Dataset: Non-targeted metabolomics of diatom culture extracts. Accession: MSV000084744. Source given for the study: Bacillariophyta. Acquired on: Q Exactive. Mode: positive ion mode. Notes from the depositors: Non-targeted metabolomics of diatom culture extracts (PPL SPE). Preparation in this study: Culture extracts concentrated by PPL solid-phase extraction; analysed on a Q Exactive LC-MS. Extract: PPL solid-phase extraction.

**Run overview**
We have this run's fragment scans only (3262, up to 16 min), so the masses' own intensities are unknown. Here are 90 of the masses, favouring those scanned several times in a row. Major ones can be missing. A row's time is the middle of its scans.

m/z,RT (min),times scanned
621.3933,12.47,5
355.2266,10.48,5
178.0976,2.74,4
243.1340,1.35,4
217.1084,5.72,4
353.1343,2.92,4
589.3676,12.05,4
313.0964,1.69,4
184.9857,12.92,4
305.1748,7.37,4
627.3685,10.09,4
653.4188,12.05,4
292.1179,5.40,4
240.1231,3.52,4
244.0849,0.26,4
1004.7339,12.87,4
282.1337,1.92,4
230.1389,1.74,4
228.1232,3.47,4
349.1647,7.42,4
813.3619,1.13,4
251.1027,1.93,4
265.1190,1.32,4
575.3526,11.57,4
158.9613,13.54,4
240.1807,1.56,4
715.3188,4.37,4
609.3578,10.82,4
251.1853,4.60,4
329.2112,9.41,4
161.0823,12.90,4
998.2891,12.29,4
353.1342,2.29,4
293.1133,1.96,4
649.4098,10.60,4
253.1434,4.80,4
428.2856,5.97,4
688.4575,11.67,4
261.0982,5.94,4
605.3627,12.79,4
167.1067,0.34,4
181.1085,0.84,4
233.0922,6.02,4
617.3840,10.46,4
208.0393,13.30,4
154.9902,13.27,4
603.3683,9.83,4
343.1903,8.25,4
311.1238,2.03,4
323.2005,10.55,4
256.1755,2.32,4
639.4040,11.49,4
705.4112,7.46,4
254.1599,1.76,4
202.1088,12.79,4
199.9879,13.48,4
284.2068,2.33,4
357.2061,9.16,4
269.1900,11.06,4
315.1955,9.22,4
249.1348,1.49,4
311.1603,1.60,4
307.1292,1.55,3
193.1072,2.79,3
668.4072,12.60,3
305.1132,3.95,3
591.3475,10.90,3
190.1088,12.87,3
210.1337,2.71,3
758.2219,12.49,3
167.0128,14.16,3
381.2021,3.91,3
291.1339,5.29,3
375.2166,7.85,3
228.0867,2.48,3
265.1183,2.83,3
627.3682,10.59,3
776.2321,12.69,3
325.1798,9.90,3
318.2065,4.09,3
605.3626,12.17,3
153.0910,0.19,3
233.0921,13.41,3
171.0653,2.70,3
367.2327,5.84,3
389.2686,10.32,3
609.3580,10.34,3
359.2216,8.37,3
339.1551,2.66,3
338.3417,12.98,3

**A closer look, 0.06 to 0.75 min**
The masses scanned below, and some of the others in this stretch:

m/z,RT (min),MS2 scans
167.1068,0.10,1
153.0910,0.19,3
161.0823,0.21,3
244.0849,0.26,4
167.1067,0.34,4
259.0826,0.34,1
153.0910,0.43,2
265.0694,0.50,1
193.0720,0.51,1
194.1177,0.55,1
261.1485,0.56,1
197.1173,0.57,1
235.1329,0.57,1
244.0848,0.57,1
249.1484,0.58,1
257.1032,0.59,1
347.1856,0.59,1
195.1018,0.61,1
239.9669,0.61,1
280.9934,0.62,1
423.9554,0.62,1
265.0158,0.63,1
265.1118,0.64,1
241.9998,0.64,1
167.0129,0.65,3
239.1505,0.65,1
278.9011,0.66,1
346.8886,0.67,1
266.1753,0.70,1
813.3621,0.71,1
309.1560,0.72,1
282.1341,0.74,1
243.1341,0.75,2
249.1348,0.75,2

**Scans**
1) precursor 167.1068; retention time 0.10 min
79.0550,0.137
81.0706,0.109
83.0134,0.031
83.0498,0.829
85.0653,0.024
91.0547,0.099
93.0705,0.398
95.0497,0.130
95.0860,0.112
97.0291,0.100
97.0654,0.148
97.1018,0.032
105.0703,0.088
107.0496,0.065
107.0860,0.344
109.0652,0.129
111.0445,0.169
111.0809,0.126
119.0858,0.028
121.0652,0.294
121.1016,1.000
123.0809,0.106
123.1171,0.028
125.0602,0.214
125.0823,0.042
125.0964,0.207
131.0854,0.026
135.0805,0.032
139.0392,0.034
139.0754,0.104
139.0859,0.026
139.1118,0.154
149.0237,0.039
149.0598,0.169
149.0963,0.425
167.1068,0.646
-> Likely formula C10H14O2 ([M+H]+, ion C10H15O2+). Estimated probability 0.78.
Fragment ions: 79.0550 = C6H7+ (loss of C4H8O2); 81.0706 = C6H9+ (loss of C4H6O2); 83.0498 = C5H7O+ (loss of C5H8O); 91.0547 = C7H7+ (loss of C3H8O2); 93.0705 = C7H9+ (loss of C3H6O2); 95.0497 = C6H7O+ (loss of C4H8O); 95.0860 = C7H11+ (loss of C3H4O2); 97.0291 = C5H5O2+ (loss of C5H10); 97.0654 = C6H9O+ (loss of C4H6O); 105.0703 = C8H9+ (loss of C2H6O2); 107.0496 = C7H7O+ (loss of C3H8O); 107.0860 = C8H11+ (loss of C2H4O2); 109.0652 = C7H9O+ (loss of C3H6O); 111.0445 = C6H7O2+ (loss of C4H8); 111.0809 = C7H11O+ (loss of C3H4O); 121.0652 = C8H9O+ (loss of C2H6O); 125.0602 = C7H9O2+ (loss of C3H6); 125.0964 = C8H13O+ (loss of C2H2O); 139.0754 = C8H11O2+ (loss of C2H4); 139.1118 = C9H15O+ (loss of CO); 167.1068 = C10H15O2+ precursor

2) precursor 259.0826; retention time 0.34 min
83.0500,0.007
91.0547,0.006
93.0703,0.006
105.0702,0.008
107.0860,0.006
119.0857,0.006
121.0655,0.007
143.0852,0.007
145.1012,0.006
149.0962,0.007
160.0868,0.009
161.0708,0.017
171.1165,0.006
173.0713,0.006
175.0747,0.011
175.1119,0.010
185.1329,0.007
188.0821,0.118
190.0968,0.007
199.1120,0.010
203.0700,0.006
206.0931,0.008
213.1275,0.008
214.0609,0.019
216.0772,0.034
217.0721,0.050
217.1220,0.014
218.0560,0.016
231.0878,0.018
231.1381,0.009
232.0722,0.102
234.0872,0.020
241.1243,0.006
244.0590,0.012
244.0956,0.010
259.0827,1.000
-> Likely formula C12H10N4O3 ([M+H]+, ion C12H11N4O3+). Estimated probability 0.82.
Fragment ions: 83.0500 = C5H7O+; 91.0547 = C7H7+; 105.0702 = C8H9+; 119.0857 = C9H11+; 121.0655 = C8H9O+; 160.0868 = C9H10N3+ (loss of C3HNO3); 161.0708 = C9H9N2O+ (loss of C3H2N2O2); 173.0713 = C10H9N2O+ (loss of C2H2N2O2); 188.0821 = C10H10N3O+ (loss of C2HNO2); 214.0609 = C11H8N3O2+ (loss of CH3NO); 216.0772 = C11H10N3O2+ (loss of HNCO); 217.0721 = C10H9N4O2+ (loss of C2H2O); 218.0560 = C10H8N3O3+ (loss of C2H3N); 231.0878 = C11H11N4O2+ (loss of CO); 232.0722 = C11H10N3O3+ (loss of HCN); 244.0590 = C11H8N4O3+•; 259.0827 = C12H11N4O3+ precursor

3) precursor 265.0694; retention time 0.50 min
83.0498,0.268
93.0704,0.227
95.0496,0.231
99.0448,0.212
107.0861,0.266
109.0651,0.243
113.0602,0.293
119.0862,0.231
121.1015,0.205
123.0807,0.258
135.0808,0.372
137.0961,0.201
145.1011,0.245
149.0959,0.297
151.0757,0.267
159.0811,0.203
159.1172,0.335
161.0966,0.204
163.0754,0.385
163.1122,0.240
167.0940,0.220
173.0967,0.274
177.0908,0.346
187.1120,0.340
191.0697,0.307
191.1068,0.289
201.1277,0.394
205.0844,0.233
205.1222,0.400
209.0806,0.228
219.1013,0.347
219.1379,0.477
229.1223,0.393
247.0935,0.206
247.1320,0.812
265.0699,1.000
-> Composition C12H10N4NaO2+; not identified further. Another ion of the same compound would help confirm this. Much of the strong signal is not assigned to this ion.

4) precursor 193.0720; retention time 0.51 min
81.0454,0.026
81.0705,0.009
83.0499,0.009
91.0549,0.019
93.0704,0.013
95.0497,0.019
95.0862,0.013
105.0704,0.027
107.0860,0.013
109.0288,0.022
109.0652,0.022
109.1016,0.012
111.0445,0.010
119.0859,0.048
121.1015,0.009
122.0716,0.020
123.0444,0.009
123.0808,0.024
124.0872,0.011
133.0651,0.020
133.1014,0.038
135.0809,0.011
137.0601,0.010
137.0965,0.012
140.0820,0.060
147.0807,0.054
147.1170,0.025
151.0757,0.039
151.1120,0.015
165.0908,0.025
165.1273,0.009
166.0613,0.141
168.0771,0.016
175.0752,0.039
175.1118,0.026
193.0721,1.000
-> Ion formula probably C8H9N4O2+.

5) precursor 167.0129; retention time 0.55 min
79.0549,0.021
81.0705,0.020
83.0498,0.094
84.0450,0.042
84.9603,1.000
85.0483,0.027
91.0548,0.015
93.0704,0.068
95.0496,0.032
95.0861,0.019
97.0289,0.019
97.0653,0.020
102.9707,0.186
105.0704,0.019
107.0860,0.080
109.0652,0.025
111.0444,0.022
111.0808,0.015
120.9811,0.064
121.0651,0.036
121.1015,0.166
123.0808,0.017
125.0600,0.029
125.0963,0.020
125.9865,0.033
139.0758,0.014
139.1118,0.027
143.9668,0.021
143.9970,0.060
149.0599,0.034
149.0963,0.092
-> Formula: undetermined. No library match.

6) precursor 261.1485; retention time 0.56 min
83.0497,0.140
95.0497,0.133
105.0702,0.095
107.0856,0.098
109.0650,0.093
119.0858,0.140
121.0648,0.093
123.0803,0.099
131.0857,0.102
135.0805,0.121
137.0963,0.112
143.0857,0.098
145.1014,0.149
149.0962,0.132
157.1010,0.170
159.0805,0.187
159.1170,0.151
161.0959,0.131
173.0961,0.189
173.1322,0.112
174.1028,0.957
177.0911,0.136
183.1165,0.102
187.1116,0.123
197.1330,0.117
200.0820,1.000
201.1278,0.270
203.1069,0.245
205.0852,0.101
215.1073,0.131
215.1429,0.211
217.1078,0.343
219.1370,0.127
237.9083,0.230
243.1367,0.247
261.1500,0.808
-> Likely formula C16H20O3 ([M+H]+, ion C16H21O3+). Estimated probability 0.75.
Fragment ions: 83.0497 = C5H7O+; 95.0497 = C6H7O+; 105.0702 = C8H9+; 107.0856 = C8H11+; 109.0650 = C7H9O+; 119.0858 = C9H11+; 121.0648 = C8H9O+; 131.0857 = C10H11+; 137.0963 = C9H13O+; 143.0857 = C11H11+; 157.1010 = C12H13+; 159.0805 = C11H11O+; 159.1170 = C12H15+; 161.0959 = C11H13O+; 173.0961 = C12H13O+ (loss of C4H8O2); 173.1322 = C13H17+ (loss of C3H4O3); 177.0911 = C11H13O2+ (loss of C5H8O); 183.1165 = C14H15+ (loss of C2H6O3); 187.1116 = C13H15O+ (loss of C3H6O2); 197.1330 = C15H17+ (loss of CH2O2 + H2O); 201.1278 = C14H17O+ (loss of C2H4O2); 203.1069 = C13H15O2+ (loss of C3H6O); 205.0852 = C12H13O3+ (loss of C4H8); 215.1073 = C14H15O2+ (loss of C2H6O); 215.1429 = C15H19O+ (loss of CH2O2); 261.1500 = C16H21O3+ precursor

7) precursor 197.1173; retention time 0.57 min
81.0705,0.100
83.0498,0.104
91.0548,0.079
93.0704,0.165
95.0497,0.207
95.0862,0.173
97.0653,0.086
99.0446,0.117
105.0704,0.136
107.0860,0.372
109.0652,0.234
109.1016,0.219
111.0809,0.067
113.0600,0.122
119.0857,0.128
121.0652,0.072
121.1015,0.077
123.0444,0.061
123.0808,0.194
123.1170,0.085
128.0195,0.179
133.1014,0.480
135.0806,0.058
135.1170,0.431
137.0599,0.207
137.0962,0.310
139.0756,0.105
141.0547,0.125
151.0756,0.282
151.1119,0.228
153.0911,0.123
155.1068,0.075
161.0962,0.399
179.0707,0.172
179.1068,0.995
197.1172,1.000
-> Likely Loliolide, CC1(C)CC(O)CC2(C)OC(=O)C=C12 or a close isomer (C11H16O3, [M+H]+). Estimated probability 0.77. Class: Benzofurans.
Chance of each structure for C11H16O3 [M+H]+: Loliolide, CC1(C)CC(O)CC2(C)OC(=O)C=C12 (0.41); not listed (0.59)
Fragment ions: 81.0705 = C6H9+; 83.0498 = C5H7O+; 91.0548 = C7H7+; 93.0704 = C7H9+; 95.0497 = C6H7O+; 95.0862 = C7H11+; 97.0653 = C6H9O+; 99.0446 = C5H7O2+ (loss of C6H10O); 105.0704 = C8H9+ (loss of C3H8O3); 107.0860 = C8H11+ (loss of C3H6O3); 109.0652 = C7H9O+ (loss of C4H8O2); 109.1016 = C8H13+ (loss of C3H4O3); 111.0809 = C7H11O+ (loss of C4H6O2); 113.0600 = C6H9O2+ (loss of C5H8O); 119.0857 = C9H11+ (loss of C2H6O3); 121.0652 = C8H9O+ (loss of C3H8O2); 123.0444 = C7H7O2+ (loss of C4H10O); 123.1170 = C9H15+ (loss of C2H2O3); 135.1170 = C10H15+ (loss of CH2O3); 137.0599 = C8H9O2+ (loss of C3H8O); 137.0962 = C9H13O+ (loss of C2H4O2); 139.0756 = C8H11O2+ (loss of C3H6O); 141.0547 = C7H9O3+ (loss of C4H8); 151.0756 = C9H11O2+ (loss of C2H6O); 151.1119 = C10H15O+ (loss of CH2O2); 153.0911 = C9H13O2+ (loss of C2H4O); 155.1068 = C9H15O2+ (loss of C2H2O); 161.0962 = C11H13O+ (loss of 2 H2O); 179.1068 = C11H15O2+ (loss of H2O); 197.1172 = C11H17O3+ precursor

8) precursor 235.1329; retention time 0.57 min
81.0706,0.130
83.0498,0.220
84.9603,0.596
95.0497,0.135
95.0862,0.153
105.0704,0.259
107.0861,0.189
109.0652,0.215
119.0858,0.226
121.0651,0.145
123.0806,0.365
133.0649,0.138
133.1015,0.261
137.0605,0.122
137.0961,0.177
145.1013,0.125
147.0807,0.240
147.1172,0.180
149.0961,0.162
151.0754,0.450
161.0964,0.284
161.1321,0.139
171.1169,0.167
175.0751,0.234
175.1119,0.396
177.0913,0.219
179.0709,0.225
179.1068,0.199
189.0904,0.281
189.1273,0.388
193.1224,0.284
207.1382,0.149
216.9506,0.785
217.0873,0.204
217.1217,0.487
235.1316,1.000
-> Precursor loses H2O to 217.1217, C2H2O to 193.1224, CH2O2 to 189.1273, C2H4O2 to 175.1119. By mass alone: 171.1169 C13H15+, 147.1172 C11H15+, 137.0961 C9H13O+, 121.0651 C8H9O+, 119.0858 C9H11+, 109.0652 C7H9O+, 107.0861 C8H11+, 105.0704 C8H9+, 95.0497 C6H7O+. Formula: undetermined. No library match.

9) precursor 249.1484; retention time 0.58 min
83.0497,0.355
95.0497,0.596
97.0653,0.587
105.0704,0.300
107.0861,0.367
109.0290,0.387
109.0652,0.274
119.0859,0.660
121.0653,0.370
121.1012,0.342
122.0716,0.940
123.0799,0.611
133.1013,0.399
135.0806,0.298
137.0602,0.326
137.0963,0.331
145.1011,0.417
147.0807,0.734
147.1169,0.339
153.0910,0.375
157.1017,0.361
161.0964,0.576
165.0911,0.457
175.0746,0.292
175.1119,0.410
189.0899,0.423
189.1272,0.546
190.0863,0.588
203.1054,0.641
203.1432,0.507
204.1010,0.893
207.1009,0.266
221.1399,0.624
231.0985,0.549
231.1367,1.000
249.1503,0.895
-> Precursor loses C3H6 to 207.1009, CH2O2 to 203.1432, C2H4O2 to 189.1272. By mass alone: 165.0911 C10H13O2+, 157.1017 C12H13+, 147.1169 C11H15+, 137.0963 C9H13O+, 137.0602 C8H9O2+, 121.0653 C8H9O+, 119.0859 C9H11+, 109.0652 C7H9O+, 109.0290 C6H5O2+, 107.0861 C8H11+, 105.0704 C8H9+, 97.0653 C6H9O+, 95.0497 C6H7O+, 83.0497 C5H7O+. Formula: undetermined. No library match.

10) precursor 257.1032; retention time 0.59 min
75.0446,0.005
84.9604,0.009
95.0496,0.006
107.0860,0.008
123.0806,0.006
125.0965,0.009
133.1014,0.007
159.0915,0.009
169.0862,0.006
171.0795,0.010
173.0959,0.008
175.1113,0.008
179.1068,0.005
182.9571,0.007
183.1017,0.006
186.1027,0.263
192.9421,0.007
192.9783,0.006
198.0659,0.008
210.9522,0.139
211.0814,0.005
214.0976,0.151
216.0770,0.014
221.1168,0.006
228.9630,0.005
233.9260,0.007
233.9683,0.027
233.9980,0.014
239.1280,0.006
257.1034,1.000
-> [M+H]+ of C13H12N4O2; a weak lead is Lumiflavin, Cc1cc2nc3c(O)nc(=O)nc-3n(C)c2cc1C or something close to it. Estimated probability 0.52. Class: Pteridines and derivatives.
Chance of each structure for C13H12N4O2 [M+H]+: Lumiflavin, Cc1cc2nc3c(O)nc(=O)nc-3n(C)c2cc1C (0.46); not listed (0.54)
Fragment ions: 186.1027 = C11H12N3+ (loss of C2HNO2); 214.0976 = C12H12N3O+ (loss of HNCO); 216.0770 = C11H10N3O2+ (loss of C2H3N); 257.1034 = C13H13N4O2+ precursor

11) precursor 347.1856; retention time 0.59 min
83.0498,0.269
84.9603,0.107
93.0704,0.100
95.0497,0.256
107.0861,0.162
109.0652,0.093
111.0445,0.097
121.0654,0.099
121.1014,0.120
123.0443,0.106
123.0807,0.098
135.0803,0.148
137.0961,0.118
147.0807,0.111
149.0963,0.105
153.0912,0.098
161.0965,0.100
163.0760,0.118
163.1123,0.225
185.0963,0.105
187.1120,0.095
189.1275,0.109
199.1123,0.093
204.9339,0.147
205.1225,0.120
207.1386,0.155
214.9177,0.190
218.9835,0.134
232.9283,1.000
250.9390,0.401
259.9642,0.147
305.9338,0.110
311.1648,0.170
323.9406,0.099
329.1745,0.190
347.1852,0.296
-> Composition C20H27O5+; not identified further. Estimated probability 0.90.
Fragment ions: 83.0498 = C5H7O+; 93.0704 = C7H9+; 95.0497 = C6H7O+; 107.0861 = C8H11+; 109.0652 = C7H9O+; 111.0445 = C6H7O2+; 121.0654 = C8H9O+; 123.0443 = C7H7O2+; 137.0961 = C9H13O+; 147.0807 = C10H11O+; 153.0912 = C9H13O2+; 161.0965 = C11H13O+; 163.0760 = C10H11O2+; 163.1123 = C11H15O+; 185.0963 = C13H13O+; 187.1120 = C13H15O+; 189.1275 = C13H17O+; 199.1123 = C14H15O+; 205.1225 = C13H17O2+; 207.1386 = C13H19O2+; 311.1648 = C20H23O3+ (loss of 2 H2O); 329.1745 = C20H25O4+ (loss of H2O); 347.1852 = C20H27O5+ precursor

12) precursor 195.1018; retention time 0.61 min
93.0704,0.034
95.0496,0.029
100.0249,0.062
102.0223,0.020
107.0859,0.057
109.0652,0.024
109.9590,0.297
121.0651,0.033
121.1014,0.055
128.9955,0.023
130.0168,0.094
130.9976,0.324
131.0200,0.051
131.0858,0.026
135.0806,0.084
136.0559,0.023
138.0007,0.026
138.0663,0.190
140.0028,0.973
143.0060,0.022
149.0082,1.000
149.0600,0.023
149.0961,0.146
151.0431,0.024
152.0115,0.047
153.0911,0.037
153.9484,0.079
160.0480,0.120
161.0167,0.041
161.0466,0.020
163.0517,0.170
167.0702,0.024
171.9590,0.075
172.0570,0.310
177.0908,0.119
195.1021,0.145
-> Ion formula probably C11H15O3+. This scan alone may not settle the call. Much of the strong signal is not assigned to this ion.

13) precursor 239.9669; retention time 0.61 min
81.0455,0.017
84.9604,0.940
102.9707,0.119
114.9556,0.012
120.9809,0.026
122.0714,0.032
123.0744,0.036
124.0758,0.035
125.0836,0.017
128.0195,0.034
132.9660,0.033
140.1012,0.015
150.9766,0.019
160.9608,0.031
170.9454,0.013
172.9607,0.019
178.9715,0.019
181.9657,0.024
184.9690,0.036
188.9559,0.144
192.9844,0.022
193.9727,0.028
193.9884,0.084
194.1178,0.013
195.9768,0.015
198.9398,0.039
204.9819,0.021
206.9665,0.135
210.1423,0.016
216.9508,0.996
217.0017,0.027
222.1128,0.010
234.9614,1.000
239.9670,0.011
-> Likely inorganic or metal-containing ion. Estimated probability 0.80.

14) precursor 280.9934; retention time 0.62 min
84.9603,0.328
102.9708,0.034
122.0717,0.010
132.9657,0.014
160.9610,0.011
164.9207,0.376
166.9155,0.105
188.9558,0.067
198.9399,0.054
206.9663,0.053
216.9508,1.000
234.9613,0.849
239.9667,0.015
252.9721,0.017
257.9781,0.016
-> Likely inorganic or metal-containing ion. Estimated probability 0.80.

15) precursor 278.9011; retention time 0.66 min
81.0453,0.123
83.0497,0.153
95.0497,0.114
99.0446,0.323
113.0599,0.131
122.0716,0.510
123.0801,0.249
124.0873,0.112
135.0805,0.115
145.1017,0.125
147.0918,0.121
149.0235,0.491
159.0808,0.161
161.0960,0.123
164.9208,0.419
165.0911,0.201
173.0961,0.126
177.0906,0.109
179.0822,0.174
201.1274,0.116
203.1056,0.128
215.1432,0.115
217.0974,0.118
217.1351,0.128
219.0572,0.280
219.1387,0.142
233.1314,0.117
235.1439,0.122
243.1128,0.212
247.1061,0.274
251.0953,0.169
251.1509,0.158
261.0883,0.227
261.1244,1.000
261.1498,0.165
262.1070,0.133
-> Formula: undetermined. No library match.

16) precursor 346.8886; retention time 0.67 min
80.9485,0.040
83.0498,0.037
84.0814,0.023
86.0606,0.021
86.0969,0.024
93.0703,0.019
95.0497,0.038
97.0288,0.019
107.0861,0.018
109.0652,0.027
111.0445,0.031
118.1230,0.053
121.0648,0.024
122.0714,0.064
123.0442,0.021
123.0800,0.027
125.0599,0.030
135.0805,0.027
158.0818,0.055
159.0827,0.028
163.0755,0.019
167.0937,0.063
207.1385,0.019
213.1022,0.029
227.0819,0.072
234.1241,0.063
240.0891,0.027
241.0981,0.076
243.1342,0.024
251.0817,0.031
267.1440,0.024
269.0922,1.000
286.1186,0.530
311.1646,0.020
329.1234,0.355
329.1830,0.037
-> Likely inorganic or metal-containing ion. This scan alone may not settle the call. Estimated probability 0.78.

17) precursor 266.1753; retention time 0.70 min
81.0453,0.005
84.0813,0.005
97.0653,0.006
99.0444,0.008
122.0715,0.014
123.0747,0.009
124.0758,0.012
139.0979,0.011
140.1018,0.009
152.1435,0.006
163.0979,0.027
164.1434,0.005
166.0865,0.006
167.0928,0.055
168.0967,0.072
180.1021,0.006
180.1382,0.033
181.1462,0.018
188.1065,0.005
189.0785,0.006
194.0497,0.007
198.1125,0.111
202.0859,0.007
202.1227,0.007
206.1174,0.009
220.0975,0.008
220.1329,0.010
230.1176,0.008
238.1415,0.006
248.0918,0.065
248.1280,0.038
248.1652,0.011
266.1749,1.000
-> Ion formula probably C15H24NO3+. This spectrum alone may not be enough to confirm it.

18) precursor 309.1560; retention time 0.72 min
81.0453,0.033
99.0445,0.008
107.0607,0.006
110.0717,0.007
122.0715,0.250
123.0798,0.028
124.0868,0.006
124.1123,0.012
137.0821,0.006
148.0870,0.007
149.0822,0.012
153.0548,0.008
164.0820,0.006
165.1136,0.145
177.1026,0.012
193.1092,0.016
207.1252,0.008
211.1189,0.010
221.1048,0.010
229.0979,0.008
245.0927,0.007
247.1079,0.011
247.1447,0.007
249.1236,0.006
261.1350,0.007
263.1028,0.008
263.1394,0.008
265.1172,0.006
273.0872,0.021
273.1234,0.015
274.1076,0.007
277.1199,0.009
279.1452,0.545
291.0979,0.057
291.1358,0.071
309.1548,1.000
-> Precursor loses CH2O to 279.1452. By mass alone: 165.1136 C8H13N4+, 122.0715 C6H8N3+. Formula candidates: C14H21N4O4+ 0.17. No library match.

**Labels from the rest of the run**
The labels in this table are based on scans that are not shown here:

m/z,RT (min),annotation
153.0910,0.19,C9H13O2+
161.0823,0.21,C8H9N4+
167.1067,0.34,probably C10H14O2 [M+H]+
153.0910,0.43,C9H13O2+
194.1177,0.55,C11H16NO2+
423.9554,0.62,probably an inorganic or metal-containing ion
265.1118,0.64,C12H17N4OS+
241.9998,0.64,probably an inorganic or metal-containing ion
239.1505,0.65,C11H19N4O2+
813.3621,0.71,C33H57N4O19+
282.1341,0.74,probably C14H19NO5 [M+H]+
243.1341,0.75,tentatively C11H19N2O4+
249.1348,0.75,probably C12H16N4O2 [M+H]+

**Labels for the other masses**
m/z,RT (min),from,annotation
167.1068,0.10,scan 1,probably C10H14O2 [M+H]+
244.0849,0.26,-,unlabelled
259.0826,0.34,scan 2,probably C12H10N4O3 [M+H]+
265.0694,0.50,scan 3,probably C12H10N4NaO2+ (the spectrum may be mixed)
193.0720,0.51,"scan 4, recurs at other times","tentatively C8H9N4O2+ (perhaps background, or a peak's tail)"
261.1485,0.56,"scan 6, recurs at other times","probably C16H20O3 [M+H]+ (perhaps background, or a peak's tail)"
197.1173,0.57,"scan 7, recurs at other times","likely Loliolide or an isomer, C11H16O3 [M+H]+ (perhaps background, or a peak's tail)"
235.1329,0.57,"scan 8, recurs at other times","unlabelled (perhaps background, or a peak's tail)"
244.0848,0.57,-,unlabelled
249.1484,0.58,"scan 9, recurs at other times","unlabelled (perhaps background, or a peak's tail)"
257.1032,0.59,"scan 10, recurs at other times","tentatively Lumiflavin or an isomer, C13H12N4O2 [M+H]+ (perhaps background, or a peak's tail)"
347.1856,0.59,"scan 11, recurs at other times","C20H27O5+ (perhaps background, or a peak's tail)"
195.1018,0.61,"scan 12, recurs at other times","tentatively C11H15O3+ (the spectrum may be mixed) (perhaps background, or a peak's tail)"
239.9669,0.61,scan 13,probably an inorganic or metal-containing ion
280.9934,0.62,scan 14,probably an inorganic or metal-containing ion
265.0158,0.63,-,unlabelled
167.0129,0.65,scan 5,unlabelled
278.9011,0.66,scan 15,unlabelled
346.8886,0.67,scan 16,probably an inorganic or metal-containing ion
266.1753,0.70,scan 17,tentatively C15H24NO3+
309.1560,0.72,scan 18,unlabelled